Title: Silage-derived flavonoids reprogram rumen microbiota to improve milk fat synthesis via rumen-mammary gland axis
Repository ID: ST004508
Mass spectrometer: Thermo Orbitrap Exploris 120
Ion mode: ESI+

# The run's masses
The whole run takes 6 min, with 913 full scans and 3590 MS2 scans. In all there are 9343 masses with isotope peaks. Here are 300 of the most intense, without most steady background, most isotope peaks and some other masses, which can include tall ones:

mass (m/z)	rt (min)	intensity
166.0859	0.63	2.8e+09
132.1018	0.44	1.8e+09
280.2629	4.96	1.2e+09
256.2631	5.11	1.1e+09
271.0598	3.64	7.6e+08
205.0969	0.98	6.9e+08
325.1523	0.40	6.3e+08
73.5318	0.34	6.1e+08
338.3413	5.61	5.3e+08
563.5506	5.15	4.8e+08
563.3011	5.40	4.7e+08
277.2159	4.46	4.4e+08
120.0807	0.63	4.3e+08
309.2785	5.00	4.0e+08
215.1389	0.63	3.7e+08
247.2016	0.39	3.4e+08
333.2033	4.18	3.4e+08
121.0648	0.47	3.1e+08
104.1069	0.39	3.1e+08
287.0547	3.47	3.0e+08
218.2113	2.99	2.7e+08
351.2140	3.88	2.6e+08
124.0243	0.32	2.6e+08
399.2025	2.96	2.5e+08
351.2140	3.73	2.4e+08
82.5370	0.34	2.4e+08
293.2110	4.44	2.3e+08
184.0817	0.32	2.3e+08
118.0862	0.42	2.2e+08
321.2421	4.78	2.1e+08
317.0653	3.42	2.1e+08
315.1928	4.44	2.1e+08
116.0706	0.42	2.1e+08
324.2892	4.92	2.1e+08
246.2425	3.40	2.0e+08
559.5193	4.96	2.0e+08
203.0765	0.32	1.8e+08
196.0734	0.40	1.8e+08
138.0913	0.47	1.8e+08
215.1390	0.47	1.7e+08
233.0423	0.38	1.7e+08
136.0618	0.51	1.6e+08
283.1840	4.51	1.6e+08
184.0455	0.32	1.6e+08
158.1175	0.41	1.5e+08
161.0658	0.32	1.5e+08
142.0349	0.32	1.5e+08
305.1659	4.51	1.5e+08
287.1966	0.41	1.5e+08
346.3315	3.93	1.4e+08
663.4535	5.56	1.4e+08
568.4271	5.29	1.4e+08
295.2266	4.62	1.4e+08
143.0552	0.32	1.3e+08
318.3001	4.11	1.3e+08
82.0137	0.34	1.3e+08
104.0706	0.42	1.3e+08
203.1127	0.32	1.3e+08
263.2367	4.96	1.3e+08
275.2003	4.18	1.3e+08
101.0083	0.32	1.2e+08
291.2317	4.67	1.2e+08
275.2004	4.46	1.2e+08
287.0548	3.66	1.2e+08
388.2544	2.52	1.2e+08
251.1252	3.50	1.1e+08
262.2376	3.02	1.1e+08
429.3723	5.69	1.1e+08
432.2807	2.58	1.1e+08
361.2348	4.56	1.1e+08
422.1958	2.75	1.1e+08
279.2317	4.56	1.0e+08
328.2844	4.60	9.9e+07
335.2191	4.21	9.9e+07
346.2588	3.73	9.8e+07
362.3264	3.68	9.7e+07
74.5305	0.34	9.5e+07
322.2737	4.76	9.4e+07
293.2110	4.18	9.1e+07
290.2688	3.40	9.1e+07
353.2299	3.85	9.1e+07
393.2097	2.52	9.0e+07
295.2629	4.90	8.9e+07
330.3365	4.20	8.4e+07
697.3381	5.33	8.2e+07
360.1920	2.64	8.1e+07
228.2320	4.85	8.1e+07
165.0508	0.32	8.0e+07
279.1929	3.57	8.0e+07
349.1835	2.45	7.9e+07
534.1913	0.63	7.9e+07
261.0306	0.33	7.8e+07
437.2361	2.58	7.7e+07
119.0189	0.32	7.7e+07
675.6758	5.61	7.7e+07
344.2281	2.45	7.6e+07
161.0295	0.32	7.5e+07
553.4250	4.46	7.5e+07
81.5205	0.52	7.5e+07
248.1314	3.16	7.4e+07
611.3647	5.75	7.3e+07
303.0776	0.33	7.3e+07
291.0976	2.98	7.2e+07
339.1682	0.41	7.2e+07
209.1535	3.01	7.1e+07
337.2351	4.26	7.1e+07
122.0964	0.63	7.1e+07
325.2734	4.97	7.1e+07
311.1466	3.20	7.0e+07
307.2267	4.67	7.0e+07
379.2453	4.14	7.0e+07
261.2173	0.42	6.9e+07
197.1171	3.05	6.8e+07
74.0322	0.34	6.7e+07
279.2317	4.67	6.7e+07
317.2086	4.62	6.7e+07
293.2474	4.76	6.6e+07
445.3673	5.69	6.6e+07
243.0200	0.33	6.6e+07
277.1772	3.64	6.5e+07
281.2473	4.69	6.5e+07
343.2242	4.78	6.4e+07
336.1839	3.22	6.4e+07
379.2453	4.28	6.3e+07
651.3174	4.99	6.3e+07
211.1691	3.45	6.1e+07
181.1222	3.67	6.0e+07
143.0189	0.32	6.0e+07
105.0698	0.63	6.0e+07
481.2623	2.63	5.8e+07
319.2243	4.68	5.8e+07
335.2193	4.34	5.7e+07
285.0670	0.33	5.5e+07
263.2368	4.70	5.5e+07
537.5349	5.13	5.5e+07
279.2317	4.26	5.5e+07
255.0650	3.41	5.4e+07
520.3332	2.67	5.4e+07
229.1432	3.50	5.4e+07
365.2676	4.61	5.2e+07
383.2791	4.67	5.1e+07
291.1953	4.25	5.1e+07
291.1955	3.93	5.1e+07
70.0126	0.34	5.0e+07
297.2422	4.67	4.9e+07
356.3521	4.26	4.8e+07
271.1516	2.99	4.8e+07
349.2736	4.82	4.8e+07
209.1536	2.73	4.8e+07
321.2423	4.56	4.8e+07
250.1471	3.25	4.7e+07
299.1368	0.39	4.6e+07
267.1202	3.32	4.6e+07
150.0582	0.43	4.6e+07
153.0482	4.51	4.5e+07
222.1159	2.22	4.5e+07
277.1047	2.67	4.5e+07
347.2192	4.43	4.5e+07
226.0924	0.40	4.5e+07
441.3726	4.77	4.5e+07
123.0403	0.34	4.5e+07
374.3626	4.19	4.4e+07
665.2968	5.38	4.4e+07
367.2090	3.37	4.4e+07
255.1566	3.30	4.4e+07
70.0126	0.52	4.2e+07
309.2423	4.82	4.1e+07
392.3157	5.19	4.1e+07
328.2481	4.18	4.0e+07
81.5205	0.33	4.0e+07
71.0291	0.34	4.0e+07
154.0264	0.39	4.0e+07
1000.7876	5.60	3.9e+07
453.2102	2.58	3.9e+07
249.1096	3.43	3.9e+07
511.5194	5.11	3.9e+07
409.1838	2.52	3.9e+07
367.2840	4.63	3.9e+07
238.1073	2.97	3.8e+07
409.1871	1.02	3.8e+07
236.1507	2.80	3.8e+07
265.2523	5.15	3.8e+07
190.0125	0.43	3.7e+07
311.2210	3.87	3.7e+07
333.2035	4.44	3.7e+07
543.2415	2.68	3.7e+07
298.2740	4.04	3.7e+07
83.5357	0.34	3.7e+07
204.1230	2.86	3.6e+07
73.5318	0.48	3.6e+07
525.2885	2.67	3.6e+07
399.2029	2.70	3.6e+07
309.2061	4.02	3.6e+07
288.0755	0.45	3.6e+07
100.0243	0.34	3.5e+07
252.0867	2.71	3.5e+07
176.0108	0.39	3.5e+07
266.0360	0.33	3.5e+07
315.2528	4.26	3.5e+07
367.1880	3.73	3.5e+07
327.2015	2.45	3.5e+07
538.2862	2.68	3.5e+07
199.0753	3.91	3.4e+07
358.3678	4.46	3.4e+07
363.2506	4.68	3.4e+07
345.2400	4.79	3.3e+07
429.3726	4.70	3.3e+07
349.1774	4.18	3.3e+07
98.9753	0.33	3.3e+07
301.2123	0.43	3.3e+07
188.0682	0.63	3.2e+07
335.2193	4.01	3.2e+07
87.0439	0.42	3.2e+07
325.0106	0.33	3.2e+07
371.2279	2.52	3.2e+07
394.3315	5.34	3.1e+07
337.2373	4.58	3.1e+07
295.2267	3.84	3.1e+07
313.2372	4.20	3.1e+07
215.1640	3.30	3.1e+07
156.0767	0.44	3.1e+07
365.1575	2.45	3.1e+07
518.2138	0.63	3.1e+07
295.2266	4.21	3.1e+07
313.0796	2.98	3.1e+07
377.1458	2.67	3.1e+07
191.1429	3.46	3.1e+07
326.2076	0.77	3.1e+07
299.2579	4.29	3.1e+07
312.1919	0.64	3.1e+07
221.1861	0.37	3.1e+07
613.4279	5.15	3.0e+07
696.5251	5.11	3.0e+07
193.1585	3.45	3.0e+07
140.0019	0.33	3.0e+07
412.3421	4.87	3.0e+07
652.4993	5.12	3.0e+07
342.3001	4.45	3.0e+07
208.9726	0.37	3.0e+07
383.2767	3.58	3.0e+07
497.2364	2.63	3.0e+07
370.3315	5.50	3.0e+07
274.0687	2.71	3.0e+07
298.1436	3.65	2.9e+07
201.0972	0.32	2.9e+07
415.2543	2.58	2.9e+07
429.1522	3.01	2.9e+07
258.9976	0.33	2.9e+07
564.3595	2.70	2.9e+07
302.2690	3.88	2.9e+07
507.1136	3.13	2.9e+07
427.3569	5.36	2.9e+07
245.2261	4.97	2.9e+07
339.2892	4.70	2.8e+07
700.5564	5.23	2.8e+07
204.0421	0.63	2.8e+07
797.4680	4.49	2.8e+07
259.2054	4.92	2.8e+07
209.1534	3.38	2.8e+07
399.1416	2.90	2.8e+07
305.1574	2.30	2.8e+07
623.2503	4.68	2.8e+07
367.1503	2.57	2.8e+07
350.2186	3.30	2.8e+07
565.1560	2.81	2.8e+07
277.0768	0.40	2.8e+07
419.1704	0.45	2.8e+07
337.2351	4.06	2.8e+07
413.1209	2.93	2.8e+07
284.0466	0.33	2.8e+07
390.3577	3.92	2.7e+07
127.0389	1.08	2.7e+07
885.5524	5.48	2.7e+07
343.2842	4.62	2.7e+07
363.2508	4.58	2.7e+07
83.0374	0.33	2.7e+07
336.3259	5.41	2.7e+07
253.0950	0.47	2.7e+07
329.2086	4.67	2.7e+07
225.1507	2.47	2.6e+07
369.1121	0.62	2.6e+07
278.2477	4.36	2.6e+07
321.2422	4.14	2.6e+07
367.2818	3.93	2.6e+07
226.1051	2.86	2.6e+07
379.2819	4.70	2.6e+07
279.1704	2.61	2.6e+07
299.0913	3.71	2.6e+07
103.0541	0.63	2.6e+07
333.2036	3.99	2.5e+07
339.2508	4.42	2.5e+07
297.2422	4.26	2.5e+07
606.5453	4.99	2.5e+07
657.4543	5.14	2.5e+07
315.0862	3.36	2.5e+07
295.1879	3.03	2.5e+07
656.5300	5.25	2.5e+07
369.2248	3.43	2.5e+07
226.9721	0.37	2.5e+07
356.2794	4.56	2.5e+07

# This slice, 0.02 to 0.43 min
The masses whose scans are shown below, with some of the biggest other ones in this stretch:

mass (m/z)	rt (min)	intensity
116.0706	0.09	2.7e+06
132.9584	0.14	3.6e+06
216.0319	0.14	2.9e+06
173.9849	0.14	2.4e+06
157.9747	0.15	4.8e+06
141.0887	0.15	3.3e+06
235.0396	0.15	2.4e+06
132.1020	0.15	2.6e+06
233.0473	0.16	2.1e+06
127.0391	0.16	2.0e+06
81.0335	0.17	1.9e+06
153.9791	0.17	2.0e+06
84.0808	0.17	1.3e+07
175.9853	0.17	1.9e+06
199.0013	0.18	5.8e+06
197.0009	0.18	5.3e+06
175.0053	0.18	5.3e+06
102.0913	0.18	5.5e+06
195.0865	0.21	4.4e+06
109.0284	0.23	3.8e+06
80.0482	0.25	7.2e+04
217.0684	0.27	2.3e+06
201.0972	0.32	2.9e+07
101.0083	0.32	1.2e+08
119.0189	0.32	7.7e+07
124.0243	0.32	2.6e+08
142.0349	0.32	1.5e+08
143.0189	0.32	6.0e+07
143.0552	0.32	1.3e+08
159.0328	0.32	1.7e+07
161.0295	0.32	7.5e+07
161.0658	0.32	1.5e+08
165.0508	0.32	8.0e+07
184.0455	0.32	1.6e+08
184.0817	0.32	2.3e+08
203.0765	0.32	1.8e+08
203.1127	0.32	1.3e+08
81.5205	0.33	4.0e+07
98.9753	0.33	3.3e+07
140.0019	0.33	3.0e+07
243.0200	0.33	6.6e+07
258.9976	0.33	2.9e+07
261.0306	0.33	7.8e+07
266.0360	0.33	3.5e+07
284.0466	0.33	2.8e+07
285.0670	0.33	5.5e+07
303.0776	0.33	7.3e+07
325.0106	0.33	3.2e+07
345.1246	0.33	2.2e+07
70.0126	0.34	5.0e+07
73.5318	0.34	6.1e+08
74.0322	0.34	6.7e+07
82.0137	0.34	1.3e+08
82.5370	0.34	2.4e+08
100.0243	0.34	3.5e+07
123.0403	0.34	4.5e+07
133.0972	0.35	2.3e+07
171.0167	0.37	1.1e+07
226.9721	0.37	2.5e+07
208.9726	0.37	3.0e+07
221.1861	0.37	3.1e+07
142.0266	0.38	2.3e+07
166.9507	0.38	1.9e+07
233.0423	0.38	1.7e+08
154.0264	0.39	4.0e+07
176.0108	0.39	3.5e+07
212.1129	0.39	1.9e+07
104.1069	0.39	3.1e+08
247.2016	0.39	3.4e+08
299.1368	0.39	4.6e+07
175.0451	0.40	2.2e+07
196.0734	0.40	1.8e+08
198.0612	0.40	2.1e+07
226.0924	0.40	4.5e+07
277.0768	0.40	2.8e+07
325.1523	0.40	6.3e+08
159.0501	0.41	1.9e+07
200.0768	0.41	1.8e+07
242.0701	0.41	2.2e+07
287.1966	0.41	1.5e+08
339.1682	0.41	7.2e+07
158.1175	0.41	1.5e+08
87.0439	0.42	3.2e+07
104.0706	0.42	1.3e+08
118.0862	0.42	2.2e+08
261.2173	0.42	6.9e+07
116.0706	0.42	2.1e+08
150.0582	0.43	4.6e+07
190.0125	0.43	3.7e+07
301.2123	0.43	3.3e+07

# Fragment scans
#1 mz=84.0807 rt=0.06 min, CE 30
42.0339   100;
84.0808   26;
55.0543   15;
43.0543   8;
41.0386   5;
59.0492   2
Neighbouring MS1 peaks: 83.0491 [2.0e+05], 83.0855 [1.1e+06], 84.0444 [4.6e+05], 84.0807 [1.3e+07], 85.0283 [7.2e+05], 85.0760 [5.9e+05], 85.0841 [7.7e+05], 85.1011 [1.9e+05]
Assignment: The ion is C5H10N+. Class: Organonitrogen compounds.
Peak formulas, by exact mass: 84.0808 C5H10N+ precursor | 55.0543 C4H7+ loss of CH3N | 43.0543 C3H7+ loss of C2H3N | 42.0339 C2H4N+ loss of C3H6 | 41.0386 C3H5+ loss of C2H5N

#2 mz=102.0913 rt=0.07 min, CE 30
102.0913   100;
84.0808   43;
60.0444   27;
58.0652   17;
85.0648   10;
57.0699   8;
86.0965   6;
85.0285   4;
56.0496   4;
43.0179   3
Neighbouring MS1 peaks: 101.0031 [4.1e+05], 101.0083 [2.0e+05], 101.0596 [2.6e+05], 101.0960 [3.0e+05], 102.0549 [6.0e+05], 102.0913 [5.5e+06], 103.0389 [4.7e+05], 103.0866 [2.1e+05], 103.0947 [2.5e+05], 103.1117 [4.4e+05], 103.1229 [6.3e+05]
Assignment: The ion is C5H12NO+.
Peak formulas, by exact mass: 102.0913 C5H12NO+ precursor | 85.0648 C5H9O+ loss of NH3 | 84.0808 C5H10N+ loss of H2O | 60.0444 C2H6NO+ loss of C3H6 | 58.0652 C3H8N+ loss of C2H4O | 57.0699 C4H9+ loss of CH3NO | 56.0496 C3H6N+ loss of C2H6O | 43.0179 C2H3O+ loss of C3H9N

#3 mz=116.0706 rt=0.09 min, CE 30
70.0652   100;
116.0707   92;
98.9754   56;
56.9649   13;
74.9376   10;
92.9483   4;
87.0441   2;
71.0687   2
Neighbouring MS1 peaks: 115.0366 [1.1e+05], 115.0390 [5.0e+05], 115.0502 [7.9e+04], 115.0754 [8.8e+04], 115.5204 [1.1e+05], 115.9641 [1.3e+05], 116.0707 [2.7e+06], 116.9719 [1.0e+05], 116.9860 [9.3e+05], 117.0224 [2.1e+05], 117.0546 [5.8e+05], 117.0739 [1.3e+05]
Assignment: C5H10NO2+; most likely C5H9NO2 as [M+H]+. No structure assigned.
Ranked candidates for C5H9NO2 [M+H]+: Proline, O=C(O)C1CCCN1: 41% | Allylglycine, C=CCC(N)C(=O)O: 3% | none of these: 56%
Peak formulas, by exact mass: 116.0707 C5H10NO2+ precursor | 70.0652 C4H8N+ loss of CH2O2

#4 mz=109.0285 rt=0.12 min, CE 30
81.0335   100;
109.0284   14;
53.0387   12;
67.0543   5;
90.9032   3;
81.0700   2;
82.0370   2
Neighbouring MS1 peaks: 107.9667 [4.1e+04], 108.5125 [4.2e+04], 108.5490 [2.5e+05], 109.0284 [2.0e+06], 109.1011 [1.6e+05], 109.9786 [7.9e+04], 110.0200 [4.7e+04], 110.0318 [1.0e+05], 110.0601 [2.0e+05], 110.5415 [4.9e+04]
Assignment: The ion is C6H5O2+.
Ranked candidates: 1,4-benzoquinone, O=C1C=CC(=O)C=C1 as [M+H]+: 27% | 5-Hydroxymethyl-2-furancarboxaldehyde, O=Cc1ccc(CO)o1 as [M+H-H2O]+: 10% | 1,2-Benzoquinone, O=C1C=CC=CC1=O as [M+H]+: 6% | none of these: 57%
Peak formulas, by exact mass: 109.0284 C6H5O2+ precursor | 81.0335 C5H5O+ loss of CO | 53.0387 C4H5+ loss of C2O2

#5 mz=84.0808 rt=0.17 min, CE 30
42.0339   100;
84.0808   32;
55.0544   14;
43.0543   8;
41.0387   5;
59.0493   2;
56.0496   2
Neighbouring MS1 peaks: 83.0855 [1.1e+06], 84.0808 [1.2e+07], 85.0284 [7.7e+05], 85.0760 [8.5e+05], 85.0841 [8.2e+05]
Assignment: The ion is C5H10N+.
Peak formulas, by exact mass: 84.0808 C5H10N+ precursor | 55.0544 C4H7+ loss of CH3N | 43.0543 C3H7+ loss of C2H3N | 42.0339 C2H4N+ loss of C3H6 | 41.0387 C3H5+ loss of C2H5N

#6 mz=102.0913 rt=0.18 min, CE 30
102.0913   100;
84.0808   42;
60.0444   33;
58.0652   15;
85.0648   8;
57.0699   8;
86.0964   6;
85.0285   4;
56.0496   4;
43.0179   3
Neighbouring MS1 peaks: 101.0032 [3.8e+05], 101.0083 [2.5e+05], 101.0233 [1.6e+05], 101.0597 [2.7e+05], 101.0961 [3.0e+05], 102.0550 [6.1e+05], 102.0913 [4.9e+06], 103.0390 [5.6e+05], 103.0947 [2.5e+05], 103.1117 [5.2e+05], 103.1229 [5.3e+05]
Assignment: The ion is C5H12NO+.
Peak formulas, by exact mass: 102.0913 C5H12NO+ precursor | 85.0648 C5H9O+ loss of NH3 | 84.0808 C5H10N+ loss of H2O | 60.0444 C2H6NO+ loss of C3H6 | 58.0652 C3H8N+ loss of C2H4O | 57.0699 C4H9+ loss of CH3NO | 56.0496 C3H6N+ loss of C2H6O | 43.0179 C2H3O+ loss of C3H9N

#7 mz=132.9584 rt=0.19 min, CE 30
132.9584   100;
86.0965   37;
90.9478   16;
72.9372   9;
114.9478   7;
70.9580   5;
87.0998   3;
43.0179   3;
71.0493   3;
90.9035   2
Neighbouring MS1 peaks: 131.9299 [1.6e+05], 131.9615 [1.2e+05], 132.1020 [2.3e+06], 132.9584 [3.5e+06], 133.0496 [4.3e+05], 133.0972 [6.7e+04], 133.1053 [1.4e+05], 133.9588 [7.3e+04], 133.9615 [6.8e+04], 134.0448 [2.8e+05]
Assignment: Reads as inorganic or metal-containing ion. A better scan would help confirm this.

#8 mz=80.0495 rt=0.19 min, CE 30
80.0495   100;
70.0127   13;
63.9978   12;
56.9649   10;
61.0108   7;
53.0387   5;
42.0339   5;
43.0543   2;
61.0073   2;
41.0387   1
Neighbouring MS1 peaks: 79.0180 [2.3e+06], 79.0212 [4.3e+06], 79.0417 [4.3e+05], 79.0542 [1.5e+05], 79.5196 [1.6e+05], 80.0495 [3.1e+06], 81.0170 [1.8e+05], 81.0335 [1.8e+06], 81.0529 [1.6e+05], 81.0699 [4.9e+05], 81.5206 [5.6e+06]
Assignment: Best ion formula, uncertain: C5H6N+. The call may need more than this one scan.

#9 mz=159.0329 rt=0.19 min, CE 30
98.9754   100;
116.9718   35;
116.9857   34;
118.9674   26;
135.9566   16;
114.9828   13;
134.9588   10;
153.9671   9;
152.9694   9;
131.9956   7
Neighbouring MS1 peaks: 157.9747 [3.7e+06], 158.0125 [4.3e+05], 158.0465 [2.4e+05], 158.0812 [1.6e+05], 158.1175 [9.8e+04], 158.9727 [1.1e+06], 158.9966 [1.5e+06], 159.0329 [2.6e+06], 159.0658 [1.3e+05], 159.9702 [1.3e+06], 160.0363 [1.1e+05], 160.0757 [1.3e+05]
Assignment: Reads as inorganic or metal-containing ion. The spectrum may be mixed.

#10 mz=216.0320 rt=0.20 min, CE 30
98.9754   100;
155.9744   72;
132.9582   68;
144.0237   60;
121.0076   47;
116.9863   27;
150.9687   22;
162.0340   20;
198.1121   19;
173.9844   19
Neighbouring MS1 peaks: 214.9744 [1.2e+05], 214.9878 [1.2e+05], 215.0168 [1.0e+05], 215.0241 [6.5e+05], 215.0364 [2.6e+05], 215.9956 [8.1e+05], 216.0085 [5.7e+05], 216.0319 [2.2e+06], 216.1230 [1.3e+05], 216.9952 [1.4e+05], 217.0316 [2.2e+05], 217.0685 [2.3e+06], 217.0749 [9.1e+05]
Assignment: Neutral losses: C3H6 to 173.9844. Formula: undetermined. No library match.

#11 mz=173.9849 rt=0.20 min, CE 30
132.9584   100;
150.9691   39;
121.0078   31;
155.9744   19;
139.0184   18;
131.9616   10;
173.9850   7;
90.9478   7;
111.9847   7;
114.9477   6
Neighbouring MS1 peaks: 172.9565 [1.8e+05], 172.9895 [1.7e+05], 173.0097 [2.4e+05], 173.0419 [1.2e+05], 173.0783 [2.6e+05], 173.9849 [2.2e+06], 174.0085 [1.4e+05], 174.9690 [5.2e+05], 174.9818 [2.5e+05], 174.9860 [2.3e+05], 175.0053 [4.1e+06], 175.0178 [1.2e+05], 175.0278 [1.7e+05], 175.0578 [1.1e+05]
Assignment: Reads as inorganic or metal-containing ion.

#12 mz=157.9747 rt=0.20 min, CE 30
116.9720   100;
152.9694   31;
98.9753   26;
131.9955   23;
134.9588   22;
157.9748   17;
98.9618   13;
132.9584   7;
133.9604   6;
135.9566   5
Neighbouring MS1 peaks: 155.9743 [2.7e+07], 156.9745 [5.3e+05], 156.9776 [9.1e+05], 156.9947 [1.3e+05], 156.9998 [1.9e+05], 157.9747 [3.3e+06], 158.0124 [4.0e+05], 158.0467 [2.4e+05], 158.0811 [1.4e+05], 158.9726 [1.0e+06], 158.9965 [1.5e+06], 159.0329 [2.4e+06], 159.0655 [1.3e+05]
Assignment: Reads as inorganic or metal-containing ion.

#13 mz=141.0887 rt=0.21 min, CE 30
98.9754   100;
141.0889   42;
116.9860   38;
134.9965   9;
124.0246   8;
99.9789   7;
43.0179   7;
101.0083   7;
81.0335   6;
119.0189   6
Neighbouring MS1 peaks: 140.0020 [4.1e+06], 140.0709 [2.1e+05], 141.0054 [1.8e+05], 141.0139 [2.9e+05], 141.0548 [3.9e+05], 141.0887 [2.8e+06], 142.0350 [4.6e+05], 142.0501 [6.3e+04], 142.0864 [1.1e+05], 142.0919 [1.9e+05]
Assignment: Small ions: 81.0335 C5H5O+. Formula: undetermined. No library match.

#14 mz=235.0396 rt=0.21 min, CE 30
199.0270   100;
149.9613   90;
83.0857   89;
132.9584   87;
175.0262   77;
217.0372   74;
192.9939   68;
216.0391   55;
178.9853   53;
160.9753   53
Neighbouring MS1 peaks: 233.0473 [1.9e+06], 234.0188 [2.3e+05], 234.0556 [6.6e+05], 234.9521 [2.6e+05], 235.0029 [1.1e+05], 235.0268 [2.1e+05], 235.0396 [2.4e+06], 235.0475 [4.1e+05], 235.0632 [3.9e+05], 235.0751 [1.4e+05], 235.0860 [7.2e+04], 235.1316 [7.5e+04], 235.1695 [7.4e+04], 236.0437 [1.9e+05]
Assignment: Neutral losses: C3H6 to 192.9939. Small ions: 83.0857 C6H11+. Formula: undetermined. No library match.

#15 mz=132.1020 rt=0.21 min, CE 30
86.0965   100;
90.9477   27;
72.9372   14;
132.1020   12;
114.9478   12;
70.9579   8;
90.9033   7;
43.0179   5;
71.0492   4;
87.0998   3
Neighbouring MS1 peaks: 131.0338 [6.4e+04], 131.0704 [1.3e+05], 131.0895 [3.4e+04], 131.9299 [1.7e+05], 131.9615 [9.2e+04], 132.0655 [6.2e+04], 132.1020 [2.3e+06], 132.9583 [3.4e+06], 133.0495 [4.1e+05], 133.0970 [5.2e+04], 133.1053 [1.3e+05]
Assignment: [M+H]+ of C6H13NO2; a weak lead is Isoleucine, CCC(C)C(N)C(=O)O or something close to it.
Peak formulas, by exact mass: 132.1020 C6H14NO2+ precursor | 86.0965 C5H12N+ loss of CH2O2 | 43.0179 C2H3O+ loss of C4H11NO

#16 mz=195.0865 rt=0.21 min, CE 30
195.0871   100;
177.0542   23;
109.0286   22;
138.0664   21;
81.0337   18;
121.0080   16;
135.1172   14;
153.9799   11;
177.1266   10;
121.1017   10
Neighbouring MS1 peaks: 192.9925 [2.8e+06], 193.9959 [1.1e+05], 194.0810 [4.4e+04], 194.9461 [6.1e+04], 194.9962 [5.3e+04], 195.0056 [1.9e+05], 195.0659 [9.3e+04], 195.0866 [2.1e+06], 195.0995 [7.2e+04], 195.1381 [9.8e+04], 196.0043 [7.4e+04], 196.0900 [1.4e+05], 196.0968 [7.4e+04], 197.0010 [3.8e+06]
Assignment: Small ions: 138.0664 C6H8N3O+. Formula: undetermined. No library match.

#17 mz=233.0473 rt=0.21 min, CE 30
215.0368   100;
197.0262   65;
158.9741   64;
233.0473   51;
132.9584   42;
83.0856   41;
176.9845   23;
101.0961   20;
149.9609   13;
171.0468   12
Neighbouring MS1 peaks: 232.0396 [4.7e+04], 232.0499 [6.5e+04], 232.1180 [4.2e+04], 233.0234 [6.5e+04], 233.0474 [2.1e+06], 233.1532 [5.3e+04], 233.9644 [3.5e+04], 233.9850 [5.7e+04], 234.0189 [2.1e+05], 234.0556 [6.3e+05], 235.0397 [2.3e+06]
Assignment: Neutral losses: H2O to 215.0368, 2 H2O to 197.0262, C4H8 to 176.9845. Small ions: 83.0856 C6H11+. Formula: undetermined. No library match.

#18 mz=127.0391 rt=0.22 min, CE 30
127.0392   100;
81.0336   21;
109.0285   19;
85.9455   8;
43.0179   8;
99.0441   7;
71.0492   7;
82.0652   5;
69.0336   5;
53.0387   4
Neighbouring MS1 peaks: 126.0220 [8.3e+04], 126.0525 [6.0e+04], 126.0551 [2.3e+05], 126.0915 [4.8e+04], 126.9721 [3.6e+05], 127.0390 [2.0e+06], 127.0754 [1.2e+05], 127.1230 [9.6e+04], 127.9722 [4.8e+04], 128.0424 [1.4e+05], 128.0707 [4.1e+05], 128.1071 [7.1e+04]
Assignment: Neutral losses: H2O to 109.0285, CO to 99.0441, CH2O2 to 81.0336, C2H2O3 to 53.0387. Small ions: 109.0285 C6H5O2+, 99.0441 C5H7O2+, 81.0336 C5H5O+, 71.0492 C4H7O+, 69.0336 C4H5O+, 53.0387 C4H5+, 43.0179 C2H3O+. Formula: undetermined. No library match.

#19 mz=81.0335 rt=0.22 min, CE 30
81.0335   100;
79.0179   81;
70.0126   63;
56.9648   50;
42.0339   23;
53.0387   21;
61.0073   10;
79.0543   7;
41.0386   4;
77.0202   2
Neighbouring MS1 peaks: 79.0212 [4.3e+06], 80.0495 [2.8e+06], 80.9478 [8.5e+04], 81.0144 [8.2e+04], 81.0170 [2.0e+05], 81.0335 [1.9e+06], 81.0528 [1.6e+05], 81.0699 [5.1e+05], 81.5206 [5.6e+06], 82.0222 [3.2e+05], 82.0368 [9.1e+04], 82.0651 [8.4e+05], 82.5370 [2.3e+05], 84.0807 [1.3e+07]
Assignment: C5H5O+; most likely C5H4O as [M+H]+. No structure assigned. The spectrum may be mixed.

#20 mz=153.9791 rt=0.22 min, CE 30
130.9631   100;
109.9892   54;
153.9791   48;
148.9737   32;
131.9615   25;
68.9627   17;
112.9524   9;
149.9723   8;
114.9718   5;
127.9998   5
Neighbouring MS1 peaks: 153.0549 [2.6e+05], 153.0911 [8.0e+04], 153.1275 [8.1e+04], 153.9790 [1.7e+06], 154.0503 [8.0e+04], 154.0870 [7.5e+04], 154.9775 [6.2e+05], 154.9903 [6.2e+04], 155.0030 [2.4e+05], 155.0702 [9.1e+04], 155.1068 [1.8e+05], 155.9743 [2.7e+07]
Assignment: Reads as inorganic or metal-containing ion.

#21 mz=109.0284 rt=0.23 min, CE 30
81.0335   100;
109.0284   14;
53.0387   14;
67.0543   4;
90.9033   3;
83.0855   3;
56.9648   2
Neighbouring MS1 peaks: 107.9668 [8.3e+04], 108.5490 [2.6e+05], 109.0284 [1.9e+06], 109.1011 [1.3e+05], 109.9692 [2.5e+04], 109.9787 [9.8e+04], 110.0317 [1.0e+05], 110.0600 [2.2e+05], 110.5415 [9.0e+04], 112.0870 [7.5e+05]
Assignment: The ion is C6H5O2+.
Ranked candidates: 1,4-benzoquinone, O=C1C=CC(=O)C=C1 as [M+H]+: 27% | 5-Hydroxymethyl-2-furancarboxaldehyde, O=Cc1ccc(CO)o1 as [M+H-H2O]+: 10% | 1,2-Benzoquinone, O=C1C=CC=CC1=O as [M+H]+: 6% | none of these: 57%
Peak formulas, by exact mass: 109.0284 C6H5O2+ precursor | 81.0335 C5H5O+ loss of CO | 53.0387 C4H5+ loss of C2O2

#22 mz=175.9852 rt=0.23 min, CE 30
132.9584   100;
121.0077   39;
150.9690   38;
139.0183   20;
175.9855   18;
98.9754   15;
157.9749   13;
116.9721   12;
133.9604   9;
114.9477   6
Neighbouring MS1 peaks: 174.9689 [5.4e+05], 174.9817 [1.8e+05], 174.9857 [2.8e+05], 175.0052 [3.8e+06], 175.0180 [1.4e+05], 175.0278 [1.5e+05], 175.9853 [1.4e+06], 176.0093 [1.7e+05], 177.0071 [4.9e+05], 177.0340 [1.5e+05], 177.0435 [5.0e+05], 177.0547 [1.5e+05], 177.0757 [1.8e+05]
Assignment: Reads as inorganic or metal-containing ion.

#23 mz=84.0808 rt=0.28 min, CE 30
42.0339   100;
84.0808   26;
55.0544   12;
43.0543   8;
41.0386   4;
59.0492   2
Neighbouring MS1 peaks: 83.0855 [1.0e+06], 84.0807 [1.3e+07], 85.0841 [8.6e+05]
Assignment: The ion is C5H10N+.
Peak formulas, by exact mass: 84.0808 C5H10N+ precursor | 55.0544 C4H7+ loss of CH3N | 43.0543 C3H7+ loss of C2H3N | 42.0339 C2H4N+ loss of C3H6 | 41.0386 C3H5+ loss of C2H5N

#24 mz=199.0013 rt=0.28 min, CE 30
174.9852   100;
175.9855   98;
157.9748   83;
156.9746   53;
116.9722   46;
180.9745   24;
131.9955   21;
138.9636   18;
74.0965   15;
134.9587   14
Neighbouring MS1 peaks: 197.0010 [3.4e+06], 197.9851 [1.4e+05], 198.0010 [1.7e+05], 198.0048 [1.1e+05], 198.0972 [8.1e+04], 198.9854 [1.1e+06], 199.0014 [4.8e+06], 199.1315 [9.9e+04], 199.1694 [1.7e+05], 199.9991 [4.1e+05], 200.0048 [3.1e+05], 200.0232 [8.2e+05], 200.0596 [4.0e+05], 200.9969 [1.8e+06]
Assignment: Reads as inorganic or metal-containing ion.

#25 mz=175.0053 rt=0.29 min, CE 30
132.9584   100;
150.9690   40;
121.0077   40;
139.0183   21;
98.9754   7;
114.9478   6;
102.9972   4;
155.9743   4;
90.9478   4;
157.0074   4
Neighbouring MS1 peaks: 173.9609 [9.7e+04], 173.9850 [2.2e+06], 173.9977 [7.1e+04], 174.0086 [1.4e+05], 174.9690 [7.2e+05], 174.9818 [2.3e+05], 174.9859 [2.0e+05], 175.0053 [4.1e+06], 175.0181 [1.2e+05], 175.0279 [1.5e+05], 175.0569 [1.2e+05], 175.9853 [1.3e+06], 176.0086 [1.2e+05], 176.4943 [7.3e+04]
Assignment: Reads as inorganic or metal-containing ion.

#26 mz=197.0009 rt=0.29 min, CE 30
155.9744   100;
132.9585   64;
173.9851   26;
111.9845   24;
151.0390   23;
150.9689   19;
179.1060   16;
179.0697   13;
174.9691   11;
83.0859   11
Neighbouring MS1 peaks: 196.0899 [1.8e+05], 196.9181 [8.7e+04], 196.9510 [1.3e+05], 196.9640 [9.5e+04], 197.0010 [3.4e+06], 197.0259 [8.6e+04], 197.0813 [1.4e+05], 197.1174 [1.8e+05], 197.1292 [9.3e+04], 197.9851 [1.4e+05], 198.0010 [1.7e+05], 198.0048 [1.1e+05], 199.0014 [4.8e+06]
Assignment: Reads as metal adduct ion.

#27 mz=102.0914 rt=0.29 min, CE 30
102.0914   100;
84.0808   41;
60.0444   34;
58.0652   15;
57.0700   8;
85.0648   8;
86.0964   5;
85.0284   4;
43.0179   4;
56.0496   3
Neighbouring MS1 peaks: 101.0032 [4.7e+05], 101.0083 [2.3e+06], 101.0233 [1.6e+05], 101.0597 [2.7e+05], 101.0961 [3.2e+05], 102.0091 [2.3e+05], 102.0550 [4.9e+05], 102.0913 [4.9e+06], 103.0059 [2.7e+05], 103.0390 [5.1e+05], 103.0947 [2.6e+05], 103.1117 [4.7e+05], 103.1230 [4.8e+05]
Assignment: The ion is C5H12NO+.
Peak formulas, by exact mass: 102.0914 C5H12NO+ precursor | 85.0648 C5H9O+ loss of NH3 | 84.0808 C5H10N+ loss of H2O | 60.0444 C2H6NO+ loss of C3H6 | 58.0652 C3H8N+ loss of C2H4O | 57.0700 C4H9+ loss of CH3NO | 56.0496 C3H6N+ loss of C2H6O | 43.0179 C2H3O+ loss of C3H9N

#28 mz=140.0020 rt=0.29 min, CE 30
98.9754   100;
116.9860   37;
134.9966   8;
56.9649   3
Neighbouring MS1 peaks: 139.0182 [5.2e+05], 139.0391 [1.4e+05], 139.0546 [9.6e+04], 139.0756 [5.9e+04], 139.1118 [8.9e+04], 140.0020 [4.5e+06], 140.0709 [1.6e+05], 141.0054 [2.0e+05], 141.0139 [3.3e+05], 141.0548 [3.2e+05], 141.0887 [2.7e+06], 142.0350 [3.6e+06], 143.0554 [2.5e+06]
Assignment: Reads as inorganic or metal-containing ion.

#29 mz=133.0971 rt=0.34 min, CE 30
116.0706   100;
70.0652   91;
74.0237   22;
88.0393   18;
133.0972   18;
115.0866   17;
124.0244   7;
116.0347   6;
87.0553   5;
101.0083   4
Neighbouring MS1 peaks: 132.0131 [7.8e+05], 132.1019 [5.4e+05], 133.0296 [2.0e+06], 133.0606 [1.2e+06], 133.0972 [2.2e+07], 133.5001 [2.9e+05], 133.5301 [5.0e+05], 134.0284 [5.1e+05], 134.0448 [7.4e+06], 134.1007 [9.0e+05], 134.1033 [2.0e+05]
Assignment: [M+H]+ of C5H12N2O2, probably Ornithine, NCCCC(N)C(=O)O. Class: Carboxylic acids and derivatives.
Ranked candidates for C5H12N2O2 [M+H]+: Ornithine, NCCCC(N)C(=O)O: 79% | none of these: 21%
Peak formulas, by exact mass: 133.0972 C5H13N2O2+ precursor | 116.0706 C5H10NO2+ loss of NH3 | 115.0866 C5H11N2O+ loss of H2O | 88.0393 C3H6NO2+ loss of C2H7N | 87.0553 C3H7N2O+ loss of C2H6O | 74.0237 C2H4NO2+ loss of C3H9N | 70.0652 C4H8N+ loss of CH5NO2

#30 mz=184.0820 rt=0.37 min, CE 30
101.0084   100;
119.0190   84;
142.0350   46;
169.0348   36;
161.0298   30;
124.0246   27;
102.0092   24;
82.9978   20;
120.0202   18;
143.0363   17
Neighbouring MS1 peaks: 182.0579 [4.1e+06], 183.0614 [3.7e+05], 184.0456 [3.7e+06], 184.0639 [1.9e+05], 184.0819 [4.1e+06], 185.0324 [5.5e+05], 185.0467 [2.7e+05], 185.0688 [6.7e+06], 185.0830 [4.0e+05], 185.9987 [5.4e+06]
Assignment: Best ion formula, uncertain: C5H14NO6+. May be an in-source fragment. Much of the strong signal is not assigned to this ion. The spectrum may be mixed.

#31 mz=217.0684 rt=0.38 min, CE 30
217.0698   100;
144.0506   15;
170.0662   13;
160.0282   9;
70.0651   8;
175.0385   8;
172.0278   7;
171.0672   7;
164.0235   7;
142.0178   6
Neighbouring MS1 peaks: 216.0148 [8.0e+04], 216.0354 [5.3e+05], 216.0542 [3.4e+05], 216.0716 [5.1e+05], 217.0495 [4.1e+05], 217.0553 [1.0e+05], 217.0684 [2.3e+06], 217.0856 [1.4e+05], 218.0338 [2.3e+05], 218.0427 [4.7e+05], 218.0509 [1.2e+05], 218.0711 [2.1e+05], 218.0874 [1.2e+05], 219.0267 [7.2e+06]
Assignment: Small ions: 70.0651 C4H8N+. Possible markers: 70.0651 (proline immonium). Formula: undetermined. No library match.

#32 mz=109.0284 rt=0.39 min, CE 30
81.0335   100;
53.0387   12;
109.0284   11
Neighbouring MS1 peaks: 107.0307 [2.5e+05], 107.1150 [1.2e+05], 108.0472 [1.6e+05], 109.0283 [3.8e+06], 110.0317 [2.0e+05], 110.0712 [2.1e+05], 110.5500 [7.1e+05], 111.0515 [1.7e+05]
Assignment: The ion is C6H5O2+. May be an in-source fragment.
Peak formulas, by exact mass: 109.0284 C6H5O2+ precursor | 81.0335 C5H5O+ loss of CO | 53.0387 C4H5+ loss of C2O2

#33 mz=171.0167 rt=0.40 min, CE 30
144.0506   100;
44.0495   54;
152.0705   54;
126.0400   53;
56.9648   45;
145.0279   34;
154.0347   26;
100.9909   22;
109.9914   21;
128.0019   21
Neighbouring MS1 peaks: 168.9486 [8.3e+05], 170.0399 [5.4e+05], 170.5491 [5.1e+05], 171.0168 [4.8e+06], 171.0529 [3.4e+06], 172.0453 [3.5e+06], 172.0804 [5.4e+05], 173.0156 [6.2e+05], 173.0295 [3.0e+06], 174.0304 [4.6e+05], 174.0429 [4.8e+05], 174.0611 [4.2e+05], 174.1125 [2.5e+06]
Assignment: Formula: undetermined. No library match.

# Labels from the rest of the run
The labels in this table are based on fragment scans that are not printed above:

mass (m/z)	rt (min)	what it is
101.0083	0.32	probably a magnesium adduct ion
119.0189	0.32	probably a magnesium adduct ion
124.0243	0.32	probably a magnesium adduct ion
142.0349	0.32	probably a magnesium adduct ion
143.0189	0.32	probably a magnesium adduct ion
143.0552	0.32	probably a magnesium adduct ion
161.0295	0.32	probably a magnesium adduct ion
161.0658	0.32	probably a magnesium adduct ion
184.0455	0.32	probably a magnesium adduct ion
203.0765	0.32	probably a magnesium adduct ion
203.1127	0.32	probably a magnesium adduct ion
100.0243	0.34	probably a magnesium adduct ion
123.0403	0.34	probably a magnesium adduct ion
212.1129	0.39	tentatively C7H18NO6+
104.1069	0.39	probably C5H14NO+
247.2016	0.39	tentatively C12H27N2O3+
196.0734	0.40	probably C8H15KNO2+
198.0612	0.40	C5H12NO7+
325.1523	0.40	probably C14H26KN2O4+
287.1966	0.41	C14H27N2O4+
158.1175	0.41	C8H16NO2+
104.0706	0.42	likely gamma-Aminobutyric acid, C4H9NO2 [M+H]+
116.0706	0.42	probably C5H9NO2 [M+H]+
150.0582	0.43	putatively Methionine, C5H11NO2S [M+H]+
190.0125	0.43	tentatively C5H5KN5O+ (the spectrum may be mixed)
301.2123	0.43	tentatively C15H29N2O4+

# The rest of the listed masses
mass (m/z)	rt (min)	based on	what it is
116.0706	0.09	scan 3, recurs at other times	probably C5H9NO2 [M+H]+ (perhaps background, or a peak's tail)
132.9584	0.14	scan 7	probably an inorganic or metal-containing ion
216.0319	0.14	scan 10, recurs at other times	not assigned (perhaps background, or a peak's tail)
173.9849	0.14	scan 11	probably an inorganic or metal-containing ion
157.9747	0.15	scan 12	probably an inorganic or metal-containing ion
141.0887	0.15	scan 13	not assigned
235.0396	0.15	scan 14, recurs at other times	not assigned (perhaps background, or a peak's tail)
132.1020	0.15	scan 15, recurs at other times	tentatively Isoleucine or an isomer, C6H13NO2 [M+H]+ (perhaps background, or a peak's tail)
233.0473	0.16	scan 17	not assigned
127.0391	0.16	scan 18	not assigned
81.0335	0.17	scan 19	probably C5H4O [M+H]+ (the spectrum may be mixed)
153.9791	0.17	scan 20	probably an inorganic or metal-containing ion
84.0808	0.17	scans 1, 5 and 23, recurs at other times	C5H10N+ (perhaps background, or a peak's tail)
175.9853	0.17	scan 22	probably an inorganic or metal-containing ion
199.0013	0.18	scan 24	probably an inorganic or metal-containing ion
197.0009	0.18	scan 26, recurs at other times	probably a metal adduct ion (perhaps background, or a peak's tail)
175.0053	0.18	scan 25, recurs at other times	probably an inorganic or metal-containing ion (perhaps background, or a peak's tail)
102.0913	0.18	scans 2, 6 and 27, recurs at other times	C5H12NO+ (perhaps background, or a peak's tail)
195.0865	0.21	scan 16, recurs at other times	not assigned (perhaps background, or a peak's tail)
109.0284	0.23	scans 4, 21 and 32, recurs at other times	C6H5O2+ (perhaps background, or a peak's tail)
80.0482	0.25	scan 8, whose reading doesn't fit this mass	not assigned
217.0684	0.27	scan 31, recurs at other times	not assigned (perhaps background, or a peak's tail)
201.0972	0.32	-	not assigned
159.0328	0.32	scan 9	probably an inorganic or metal-containing ion
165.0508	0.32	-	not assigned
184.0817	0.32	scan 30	tentatively C5H14NO6+ (the spectrum may be mixed)
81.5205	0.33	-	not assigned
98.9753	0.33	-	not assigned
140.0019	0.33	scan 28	probably an inorganic or metal-containing ion
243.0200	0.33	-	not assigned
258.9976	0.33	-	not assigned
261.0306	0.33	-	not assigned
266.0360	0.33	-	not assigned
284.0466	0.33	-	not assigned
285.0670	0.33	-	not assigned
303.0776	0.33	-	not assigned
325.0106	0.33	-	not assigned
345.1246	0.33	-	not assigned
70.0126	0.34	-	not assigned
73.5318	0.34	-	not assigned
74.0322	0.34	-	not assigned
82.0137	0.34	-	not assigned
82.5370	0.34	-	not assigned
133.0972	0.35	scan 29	likely Ornithine, C5H12N2O2 [M+H]+
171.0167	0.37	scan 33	not assigned
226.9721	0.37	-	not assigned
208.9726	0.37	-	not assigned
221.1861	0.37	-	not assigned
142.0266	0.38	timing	probably [M+K]+ of the molecule that gives 104.0706 (likely gamma-Aminobutyric acid)
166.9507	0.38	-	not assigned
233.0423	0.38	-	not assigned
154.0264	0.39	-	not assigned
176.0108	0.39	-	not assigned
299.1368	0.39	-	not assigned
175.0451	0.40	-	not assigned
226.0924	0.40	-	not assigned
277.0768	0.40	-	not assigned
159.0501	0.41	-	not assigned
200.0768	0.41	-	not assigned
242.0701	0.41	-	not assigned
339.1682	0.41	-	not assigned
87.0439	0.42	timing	probably [M+H-NH3]+ of the molecule that gives 104.0706 (likely gamma-Aminobutyric acid)
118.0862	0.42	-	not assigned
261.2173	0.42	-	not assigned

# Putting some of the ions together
- At 0.42 min, 3 masses probably come from one molecule, likely gamma-Aminobutyric acid (C4H9NO2): 104.0706 [M+H]+, 142.0266 [M+K]+ and 87.0439 [M+H-NH3]+.